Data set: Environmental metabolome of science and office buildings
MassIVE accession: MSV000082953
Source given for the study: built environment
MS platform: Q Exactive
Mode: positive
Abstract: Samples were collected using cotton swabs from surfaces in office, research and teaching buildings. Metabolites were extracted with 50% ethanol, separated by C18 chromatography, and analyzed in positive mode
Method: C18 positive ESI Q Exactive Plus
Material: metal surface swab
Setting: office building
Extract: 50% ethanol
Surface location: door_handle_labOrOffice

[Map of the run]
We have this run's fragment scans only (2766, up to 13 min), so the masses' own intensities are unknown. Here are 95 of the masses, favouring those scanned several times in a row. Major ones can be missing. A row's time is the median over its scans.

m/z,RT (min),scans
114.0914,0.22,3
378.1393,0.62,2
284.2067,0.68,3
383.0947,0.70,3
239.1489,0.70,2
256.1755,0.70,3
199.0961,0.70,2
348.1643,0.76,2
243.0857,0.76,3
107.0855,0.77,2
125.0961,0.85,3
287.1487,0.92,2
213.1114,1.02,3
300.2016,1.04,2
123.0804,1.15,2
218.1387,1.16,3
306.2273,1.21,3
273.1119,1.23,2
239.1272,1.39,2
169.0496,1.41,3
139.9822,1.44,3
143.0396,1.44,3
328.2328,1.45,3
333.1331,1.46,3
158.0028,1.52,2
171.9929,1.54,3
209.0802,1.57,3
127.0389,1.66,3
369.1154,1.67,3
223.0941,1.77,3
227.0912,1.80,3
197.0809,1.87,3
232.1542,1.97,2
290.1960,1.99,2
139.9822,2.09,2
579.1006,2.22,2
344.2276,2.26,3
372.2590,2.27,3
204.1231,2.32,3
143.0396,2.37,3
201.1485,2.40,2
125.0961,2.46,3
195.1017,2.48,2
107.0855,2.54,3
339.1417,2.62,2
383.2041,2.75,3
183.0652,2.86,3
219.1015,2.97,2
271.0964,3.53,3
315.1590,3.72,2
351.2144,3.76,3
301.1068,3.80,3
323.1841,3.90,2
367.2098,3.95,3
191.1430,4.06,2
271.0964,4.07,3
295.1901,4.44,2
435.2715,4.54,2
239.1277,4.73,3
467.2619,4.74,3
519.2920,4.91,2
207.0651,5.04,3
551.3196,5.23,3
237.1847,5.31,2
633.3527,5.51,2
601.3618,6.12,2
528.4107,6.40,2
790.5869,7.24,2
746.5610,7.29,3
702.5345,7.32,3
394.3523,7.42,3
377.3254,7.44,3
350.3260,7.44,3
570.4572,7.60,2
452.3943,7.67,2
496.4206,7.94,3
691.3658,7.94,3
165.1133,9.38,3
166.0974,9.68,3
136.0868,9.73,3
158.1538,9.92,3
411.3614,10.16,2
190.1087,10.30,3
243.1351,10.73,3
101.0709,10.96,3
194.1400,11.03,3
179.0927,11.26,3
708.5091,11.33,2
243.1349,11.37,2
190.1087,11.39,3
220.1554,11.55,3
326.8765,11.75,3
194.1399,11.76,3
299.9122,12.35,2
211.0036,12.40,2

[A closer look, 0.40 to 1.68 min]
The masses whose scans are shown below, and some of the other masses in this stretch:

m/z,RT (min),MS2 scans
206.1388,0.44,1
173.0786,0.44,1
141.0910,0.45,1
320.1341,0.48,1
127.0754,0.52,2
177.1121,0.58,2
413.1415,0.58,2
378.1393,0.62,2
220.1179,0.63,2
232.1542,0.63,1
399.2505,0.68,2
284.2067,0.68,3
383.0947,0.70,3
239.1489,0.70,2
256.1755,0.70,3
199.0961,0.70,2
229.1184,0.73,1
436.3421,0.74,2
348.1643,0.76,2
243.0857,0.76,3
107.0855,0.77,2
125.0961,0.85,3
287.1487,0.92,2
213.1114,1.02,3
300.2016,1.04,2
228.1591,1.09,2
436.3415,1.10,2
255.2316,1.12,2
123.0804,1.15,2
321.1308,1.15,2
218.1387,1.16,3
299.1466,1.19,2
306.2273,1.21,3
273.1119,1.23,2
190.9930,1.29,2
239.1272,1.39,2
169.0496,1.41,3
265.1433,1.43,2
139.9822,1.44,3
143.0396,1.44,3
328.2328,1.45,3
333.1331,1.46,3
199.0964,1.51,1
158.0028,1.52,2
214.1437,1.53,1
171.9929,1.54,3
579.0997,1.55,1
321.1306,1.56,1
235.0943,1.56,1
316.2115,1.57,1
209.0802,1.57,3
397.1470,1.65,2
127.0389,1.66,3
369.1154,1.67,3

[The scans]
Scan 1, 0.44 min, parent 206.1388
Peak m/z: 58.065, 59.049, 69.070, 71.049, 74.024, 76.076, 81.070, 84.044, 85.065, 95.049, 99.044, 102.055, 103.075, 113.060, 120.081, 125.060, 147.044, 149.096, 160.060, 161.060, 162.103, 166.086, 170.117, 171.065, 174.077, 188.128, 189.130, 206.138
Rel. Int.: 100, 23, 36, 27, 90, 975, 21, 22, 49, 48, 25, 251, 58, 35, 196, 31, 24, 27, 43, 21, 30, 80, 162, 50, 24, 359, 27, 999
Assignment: Neutral losses: H2O (water) to 188.128, H4O2 (two waters) to 170.117. Tentative: Dexpanthenol (C9H19NO4, [M+H]+), CC(C)(CO)C(O)C(=O)NCCCO, or a close isomer.

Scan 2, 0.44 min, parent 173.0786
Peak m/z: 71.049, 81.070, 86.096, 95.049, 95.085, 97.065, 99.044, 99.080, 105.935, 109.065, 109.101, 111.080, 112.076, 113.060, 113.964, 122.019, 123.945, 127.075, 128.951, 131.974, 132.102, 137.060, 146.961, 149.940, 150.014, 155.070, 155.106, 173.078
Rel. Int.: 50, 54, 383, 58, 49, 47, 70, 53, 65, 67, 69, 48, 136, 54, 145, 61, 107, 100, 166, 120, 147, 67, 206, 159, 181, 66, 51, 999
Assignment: By mass alone: 99.044 C5H7O2+. No confident formula. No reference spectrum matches.

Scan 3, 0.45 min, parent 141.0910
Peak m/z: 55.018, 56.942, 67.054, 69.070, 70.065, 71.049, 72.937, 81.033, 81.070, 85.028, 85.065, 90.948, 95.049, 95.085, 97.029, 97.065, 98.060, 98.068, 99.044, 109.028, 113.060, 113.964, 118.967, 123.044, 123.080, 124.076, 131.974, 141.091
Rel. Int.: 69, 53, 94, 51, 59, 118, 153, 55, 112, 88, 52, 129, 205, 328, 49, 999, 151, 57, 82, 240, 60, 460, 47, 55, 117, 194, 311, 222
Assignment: Composition C8H13O2+; not identified further. May be an in-source fragment.

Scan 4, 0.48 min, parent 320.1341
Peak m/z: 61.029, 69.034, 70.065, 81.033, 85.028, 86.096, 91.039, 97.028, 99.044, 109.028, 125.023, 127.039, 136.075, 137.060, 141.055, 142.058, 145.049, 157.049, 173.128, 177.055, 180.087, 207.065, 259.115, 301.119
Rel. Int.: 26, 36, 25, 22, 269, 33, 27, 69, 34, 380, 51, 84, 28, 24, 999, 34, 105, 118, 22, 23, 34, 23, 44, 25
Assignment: Assigned product ions: 141.055 C7H9O3+, 109.028 C6H5O2+. Composition C13H22NO8+; not identified further.

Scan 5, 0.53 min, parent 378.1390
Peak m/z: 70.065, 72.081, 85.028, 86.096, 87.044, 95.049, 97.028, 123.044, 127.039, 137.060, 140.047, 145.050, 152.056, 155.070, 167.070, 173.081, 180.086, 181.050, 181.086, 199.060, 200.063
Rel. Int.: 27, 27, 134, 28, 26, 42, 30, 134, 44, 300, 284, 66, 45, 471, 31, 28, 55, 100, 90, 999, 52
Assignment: Fragments: 199.060 C9H11O5+, 181.050 C9H9O4+, 155.070 C8H11O3+, 137.060 C8H9O2+, 123.044 C7H7O2+, 85.028 C4H5O2+. Glucosyringic acid, COc1cc(C(=O)O)cc(OC)c1OC1OC(CO)C(O)C(O)C1O or a close isomer (C15H20O10, [M+NH4]+). Likely class: Tannins.
Ranked candidates for C15H20O10 [M+NH4]+: Glucosyringic acid, COc1cc(C(=O)O)cc(OC)c1OC1OC(CO)C(O)C(O)C1O, p=0.39; Benzoic acid + 1O, 2MeO, O-Hex, COc1cc(C(=O)OC2OC(CO)C(O)C(O)C2O)cc(OC)c1O, p=0.12; not listed, p=0.49

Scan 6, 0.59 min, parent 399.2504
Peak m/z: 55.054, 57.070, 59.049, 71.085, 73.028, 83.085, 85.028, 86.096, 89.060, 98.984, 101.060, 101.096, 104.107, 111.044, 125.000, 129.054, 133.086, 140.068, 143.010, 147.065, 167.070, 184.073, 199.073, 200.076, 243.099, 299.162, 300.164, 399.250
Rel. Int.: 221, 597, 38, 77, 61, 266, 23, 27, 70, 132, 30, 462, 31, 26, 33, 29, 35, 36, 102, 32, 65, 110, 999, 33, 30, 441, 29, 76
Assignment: Fragment formulas: 199.073 C6H16O5P+, 101.096 C6H13O+, 57.070 C4H9+. Tri(butoxyethyl)phosphate, CCCCOCCOP(=O)(OCCOCCCC)OCCOCCCC or a close isomer (C18H39O7P, [M+H]+).
Ranked candidates for C18H39O7P [M+H]+: Tri(butoxyethyl)phosphate, CCCCOCCOP(=O)(OCCOCCCC)OCCOCCCC, p=0.47; not listed, p=0.53

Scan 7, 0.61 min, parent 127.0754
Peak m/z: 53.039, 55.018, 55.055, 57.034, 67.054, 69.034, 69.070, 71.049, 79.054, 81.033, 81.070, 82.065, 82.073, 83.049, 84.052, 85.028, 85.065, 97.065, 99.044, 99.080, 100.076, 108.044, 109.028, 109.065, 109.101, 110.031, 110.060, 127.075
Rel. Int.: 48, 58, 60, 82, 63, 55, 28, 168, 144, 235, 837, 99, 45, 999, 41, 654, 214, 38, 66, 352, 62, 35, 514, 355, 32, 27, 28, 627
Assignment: Peaks explained: 83.049 C5H7O+, 81.070 C6H9+. Composition C7H11O2+; not identified further.

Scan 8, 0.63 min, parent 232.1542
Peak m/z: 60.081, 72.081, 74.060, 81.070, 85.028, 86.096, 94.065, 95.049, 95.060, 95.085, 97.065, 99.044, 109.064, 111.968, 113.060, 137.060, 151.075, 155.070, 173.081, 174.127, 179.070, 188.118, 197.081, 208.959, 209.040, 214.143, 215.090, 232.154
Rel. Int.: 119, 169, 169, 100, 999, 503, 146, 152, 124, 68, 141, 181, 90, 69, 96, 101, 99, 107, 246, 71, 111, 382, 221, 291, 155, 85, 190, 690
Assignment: Assigned product ions: 86.096 C5H12N+, 85.028 C4H5O2+. acylcarnitine; CAR 4:0; C11H21NO4; [M+H]+. The spectrum gives chain length, not branching or attachment site.

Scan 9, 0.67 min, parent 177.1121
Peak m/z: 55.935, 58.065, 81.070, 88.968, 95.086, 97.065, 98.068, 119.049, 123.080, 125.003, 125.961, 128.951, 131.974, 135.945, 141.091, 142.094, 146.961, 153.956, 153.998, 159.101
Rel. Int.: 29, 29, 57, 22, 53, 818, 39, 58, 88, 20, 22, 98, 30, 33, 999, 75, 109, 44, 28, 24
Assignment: Assigned ions: 141.091 C8H13O2+, 123.080 C8H11O+, 97.065 C6H9O+, 81.070 C6H9+. Ion C8H17O4+, likely [M+H]+ of C8H16O4; structure open.
Ranked candidates for C8H16O4 [M+H]+: CC(O)C1(O)CCC(O)OC1C (in silico), p=0.18; 2,3-Dihydropyrenophorolic acid, CC(O)CCC(O)CCC(=O)O, p=0.04; not listed, p=0.78

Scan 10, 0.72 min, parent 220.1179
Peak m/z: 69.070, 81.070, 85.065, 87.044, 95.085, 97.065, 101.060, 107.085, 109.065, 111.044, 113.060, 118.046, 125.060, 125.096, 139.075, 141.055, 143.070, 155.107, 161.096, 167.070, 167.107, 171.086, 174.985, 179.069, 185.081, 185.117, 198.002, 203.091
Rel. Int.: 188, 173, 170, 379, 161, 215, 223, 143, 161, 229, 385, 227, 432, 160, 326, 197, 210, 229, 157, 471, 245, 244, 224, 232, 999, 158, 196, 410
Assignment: Assigned ions: 185.081 C9H13O4+, 167.070 C9H11O3+. Ion C9H18NO5+, likely [M+NH4]+ of C9H14O5; structure open.

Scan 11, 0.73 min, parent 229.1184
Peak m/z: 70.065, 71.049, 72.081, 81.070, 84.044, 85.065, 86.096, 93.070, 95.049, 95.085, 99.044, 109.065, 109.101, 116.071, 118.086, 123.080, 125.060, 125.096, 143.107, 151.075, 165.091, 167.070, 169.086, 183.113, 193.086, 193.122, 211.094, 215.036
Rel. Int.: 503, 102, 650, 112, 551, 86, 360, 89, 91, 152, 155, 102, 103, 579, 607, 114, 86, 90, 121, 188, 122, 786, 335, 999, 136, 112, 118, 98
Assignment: Assigned ions: 183.113 C9H15N2O2+, 167.070 C9H11O3+, 118.086 C5H12NO2+, 116.071 C5H10NO2+, 84.044 C4H6NO+, 72.081 C4H10N+. Ion C10H17N2O4+, likely [M+H]+ of C10H16N2O4; structure open. Likely class: Carboxylic acids and derivatives.

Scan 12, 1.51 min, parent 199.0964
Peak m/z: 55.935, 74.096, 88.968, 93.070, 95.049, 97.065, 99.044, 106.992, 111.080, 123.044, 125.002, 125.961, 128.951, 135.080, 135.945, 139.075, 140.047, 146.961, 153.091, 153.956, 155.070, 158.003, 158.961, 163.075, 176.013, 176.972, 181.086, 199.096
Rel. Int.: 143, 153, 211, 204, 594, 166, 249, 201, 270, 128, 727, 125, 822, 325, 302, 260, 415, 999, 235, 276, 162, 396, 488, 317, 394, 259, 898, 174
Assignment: Mass differences fit H2O to 181.086, 2 H2O to 163.075, C2H4O2 to 139.075, CH2O2 + H2O to 135.080. Ion C10H15O4+, likely [M+H]+ of C10H14O4; structure open. Much of the strong signal is not assigned to this ion.

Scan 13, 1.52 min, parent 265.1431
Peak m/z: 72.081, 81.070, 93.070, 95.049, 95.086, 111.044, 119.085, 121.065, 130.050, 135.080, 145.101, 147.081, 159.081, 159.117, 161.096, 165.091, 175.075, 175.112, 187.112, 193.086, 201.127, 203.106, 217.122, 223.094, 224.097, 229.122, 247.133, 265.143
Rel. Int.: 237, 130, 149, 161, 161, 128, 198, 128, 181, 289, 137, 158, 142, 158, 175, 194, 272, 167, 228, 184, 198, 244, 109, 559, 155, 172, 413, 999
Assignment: Mass differences fit H2O to 247.133, 2 H2O to 229.122, CH2O2 + H2O to 201.127, C6H10O4 to 119.085. Assigned ions: 247.133 C15H19O3+, 203.106 C13H15O2+, 201.127 C14H17O+, 187.112 C13H15O+, 175.075 C11H11O2+, 135.080 C9H11O+. Ion C15H21O4+, likely [M+H]+ of C15H20O4; structure open.

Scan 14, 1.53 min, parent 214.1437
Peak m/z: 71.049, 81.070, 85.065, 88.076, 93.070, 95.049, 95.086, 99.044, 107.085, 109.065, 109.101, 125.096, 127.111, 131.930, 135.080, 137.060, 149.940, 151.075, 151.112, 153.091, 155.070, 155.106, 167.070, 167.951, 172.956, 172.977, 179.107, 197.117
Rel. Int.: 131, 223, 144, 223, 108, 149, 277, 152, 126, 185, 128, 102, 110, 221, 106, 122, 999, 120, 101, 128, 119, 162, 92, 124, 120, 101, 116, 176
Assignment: Mass differences fit NH3 to 197.117, H2O + NH3 to 179.107, C3H9N to 155.070. Assigned ions: 197.117 C11H17O3+, 155.106 C9H15O2+, 109.065 C7H9O+, 99.044 C5H7O2+, 95.086 C7H11+, 81.070 C6H9+. Composition C11H20NO3+; not identified further.

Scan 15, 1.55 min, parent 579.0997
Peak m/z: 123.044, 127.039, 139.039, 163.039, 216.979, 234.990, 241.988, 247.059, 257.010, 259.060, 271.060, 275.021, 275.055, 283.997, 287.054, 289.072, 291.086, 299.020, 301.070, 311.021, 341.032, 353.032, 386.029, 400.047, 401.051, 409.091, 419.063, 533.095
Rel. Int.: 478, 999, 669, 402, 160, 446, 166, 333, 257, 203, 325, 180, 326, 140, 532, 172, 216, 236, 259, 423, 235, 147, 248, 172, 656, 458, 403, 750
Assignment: Mass differences fit CH2O2 to 533.095. By mass alone: 139.039 C7H7O3+, 127.039 C6H7O3+, 123.044 C7H7O2+. No confident formula. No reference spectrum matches.

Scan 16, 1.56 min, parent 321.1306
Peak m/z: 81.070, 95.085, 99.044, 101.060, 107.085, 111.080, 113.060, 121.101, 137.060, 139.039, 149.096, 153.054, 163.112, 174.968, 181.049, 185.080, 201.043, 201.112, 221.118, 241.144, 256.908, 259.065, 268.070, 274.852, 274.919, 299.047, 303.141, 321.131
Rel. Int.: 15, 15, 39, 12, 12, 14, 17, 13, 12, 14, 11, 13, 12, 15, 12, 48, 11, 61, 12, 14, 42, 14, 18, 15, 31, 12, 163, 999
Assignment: Best ion formula, uncertain: C15H22NaO6+. This scan alone may not settle the call.

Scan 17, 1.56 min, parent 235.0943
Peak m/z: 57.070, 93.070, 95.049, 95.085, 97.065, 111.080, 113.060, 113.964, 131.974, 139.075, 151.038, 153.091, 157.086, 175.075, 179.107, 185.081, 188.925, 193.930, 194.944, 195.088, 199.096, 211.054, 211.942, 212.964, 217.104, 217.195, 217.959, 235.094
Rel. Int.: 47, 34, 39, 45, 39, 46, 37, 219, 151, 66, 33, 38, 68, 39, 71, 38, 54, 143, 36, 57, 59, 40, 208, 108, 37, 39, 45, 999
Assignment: Assigned ions: 199.096 C10H15O4+, 157.086 C8H13O3+, 139.075 C8H11O2+, 57.070 C4H9+. Best ion formula, uncertain: C11H16NaO4+.

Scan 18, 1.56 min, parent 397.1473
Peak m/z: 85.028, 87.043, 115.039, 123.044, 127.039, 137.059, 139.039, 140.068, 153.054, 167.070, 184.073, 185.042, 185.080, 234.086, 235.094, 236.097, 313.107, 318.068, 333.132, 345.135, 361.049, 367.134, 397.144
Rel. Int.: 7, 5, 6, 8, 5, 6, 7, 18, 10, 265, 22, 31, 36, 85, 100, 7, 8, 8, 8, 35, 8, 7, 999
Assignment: Mass differences fit C6H10O5 to 235.094. Fragment formulas: 235.094 C11H16NaO4+, 185.080 C9H13O4+, 185.042 C6H10NaO5+, 167.070 C9H11O3+. [M+Na]+ of C17H26O9; a weak lead is Dihydrosyringin, COc1cc(CCCO)cc(OC)c1OC1OC(CO)C(O)C(O)C1O or something close to it.
Ranked candidates for C17H26O9 [M+Na]+: Dihydrosyringin, COc1cc(CCCO)cc(OC)c1OC1OC(CO)C(O)C(O)C1O, p=0.41; not listed, p=0.59

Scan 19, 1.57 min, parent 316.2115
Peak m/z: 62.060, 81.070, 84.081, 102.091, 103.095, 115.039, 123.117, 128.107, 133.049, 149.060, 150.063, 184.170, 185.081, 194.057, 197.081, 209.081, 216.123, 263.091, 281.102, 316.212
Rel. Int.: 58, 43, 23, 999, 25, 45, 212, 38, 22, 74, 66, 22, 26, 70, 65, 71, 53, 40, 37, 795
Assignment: Ion C16H30NO5+, likely [M+H]+ of C16H29NO5; structure open. This scan alone may not settle the call.
Ranked candidates for C16H29NO5 [M+H]+: COC(=O)CCC(=O)OCCN1C(C)(C)CC(O)CC1(C)C, p=0.40; C=C(CC(=O)OC)OOCCN1C(C)(C)CC(O)CC1(C)C, p=0.04; not listed, p=0.56

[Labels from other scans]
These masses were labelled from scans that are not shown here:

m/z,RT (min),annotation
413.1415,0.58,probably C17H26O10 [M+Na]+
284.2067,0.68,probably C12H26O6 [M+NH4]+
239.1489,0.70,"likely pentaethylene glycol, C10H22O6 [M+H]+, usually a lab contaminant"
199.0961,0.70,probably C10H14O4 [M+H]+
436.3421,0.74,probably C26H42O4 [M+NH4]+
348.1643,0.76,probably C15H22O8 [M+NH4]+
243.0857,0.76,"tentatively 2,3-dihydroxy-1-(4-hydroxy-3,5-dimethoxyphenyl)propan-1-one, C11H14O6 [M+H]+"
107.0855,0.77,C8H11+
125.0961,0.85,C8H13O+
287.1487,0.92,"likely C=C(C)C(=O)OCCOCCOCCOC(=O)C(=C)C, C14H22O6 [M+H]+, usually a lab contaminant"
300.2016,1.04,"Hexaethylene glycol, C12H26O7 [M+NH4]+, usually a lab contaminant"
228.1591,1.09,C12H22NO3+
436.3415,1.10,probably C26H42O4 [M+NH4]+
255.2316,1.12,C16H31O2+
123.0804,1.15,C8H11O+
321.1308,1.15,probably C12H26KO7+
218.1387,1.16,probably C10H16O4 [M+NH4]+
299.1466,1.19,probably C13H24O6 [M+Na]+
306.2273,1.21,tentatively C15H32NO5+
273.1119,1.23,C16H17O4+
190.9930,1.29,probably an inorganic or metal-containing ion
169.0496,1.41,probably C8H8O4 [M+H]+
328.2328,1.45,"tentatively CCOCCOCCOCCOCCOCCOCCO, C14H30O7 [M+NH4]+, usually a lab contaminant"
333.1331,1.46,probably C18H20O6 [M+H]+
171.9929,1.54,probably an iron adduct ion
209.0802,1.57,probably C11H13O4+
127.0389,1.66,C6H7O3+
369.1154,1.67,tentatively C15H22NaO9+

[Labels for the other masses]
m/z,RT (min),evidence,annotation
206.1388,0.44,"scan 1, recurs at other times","tentatively Dexpanthenol or an isomer, C9H19NO4 [M+H]+ (perhaps background, or a peak's tail)"
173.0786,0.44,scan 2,unlabelled
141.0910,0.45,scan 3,C8H13O2+
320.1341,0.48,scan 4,C13H22NO8+
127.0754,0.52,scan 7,C7H11O2+
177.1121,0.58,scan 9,probably C8H16O4 [M+H]+
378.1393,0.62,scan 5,"Glucosyringic acid or an isomer, C15H20O10 [M+NH4]+"
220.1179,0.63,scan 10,probably C9H14O5 [M+NH4]+
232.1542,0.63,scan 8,"CAR 4:0, C11H21NO4 [M+H]+"
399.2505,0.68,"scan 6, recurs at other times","Tri(butoxyethyl)phosphate or an isomer, C18H39O7P [M+H]+, usually a lab contaminant (perhaps background, or a peak's tail)"
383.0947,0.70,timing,probably [M+Na]+ of the molecule that gives 378.1393 (Glucosyringic acid or an isomer)
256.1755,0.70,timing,"probably [M+NH4]+ of the molecule that gives 239.1489 (likely pentaethylene glycol), usually a lab contaminant"
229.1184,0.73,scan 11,probably C10H16N2O4 [M+H]+
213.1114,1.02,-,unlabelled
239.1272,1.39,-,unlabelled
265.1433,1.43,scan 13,probably C15H20O4 [M+H]+
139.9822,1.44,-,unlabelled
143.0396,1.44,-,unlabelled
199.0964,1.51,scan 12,probably C10H14O4 [M+H]+ (the spectrum may be mixed)
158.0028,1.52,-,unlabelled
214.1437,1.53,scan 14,C11H20NO3+
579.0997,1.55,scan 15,unlabelled
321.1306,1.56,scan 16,tentatively C15H22NaO6+
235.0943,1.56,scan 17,tentatively C11H16NaO4+
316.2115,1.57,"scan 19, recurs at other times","probably C16H29NO5 [M+H]+ (perhaps background, or a peak's tail)"
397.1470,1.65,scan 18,"tentatively Dihydrosyringin or an isomer, C17H26O9 [M+Na]+"

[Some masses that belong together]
- At 0.62 min, 2 masses probably come from one molecule, Glucosyringic acid or an isomer (C15H20O10): 378.1393 [M+NH4]+ and 383.0947 [M+Na]+.
- At 0.70 min, 2 masses probably come from one molecule, likely pentaethylene glycol (C10H22O6), usually a lab contaminant: 239.1489 [M+H]+ and 256.1755 [M+NH4]+.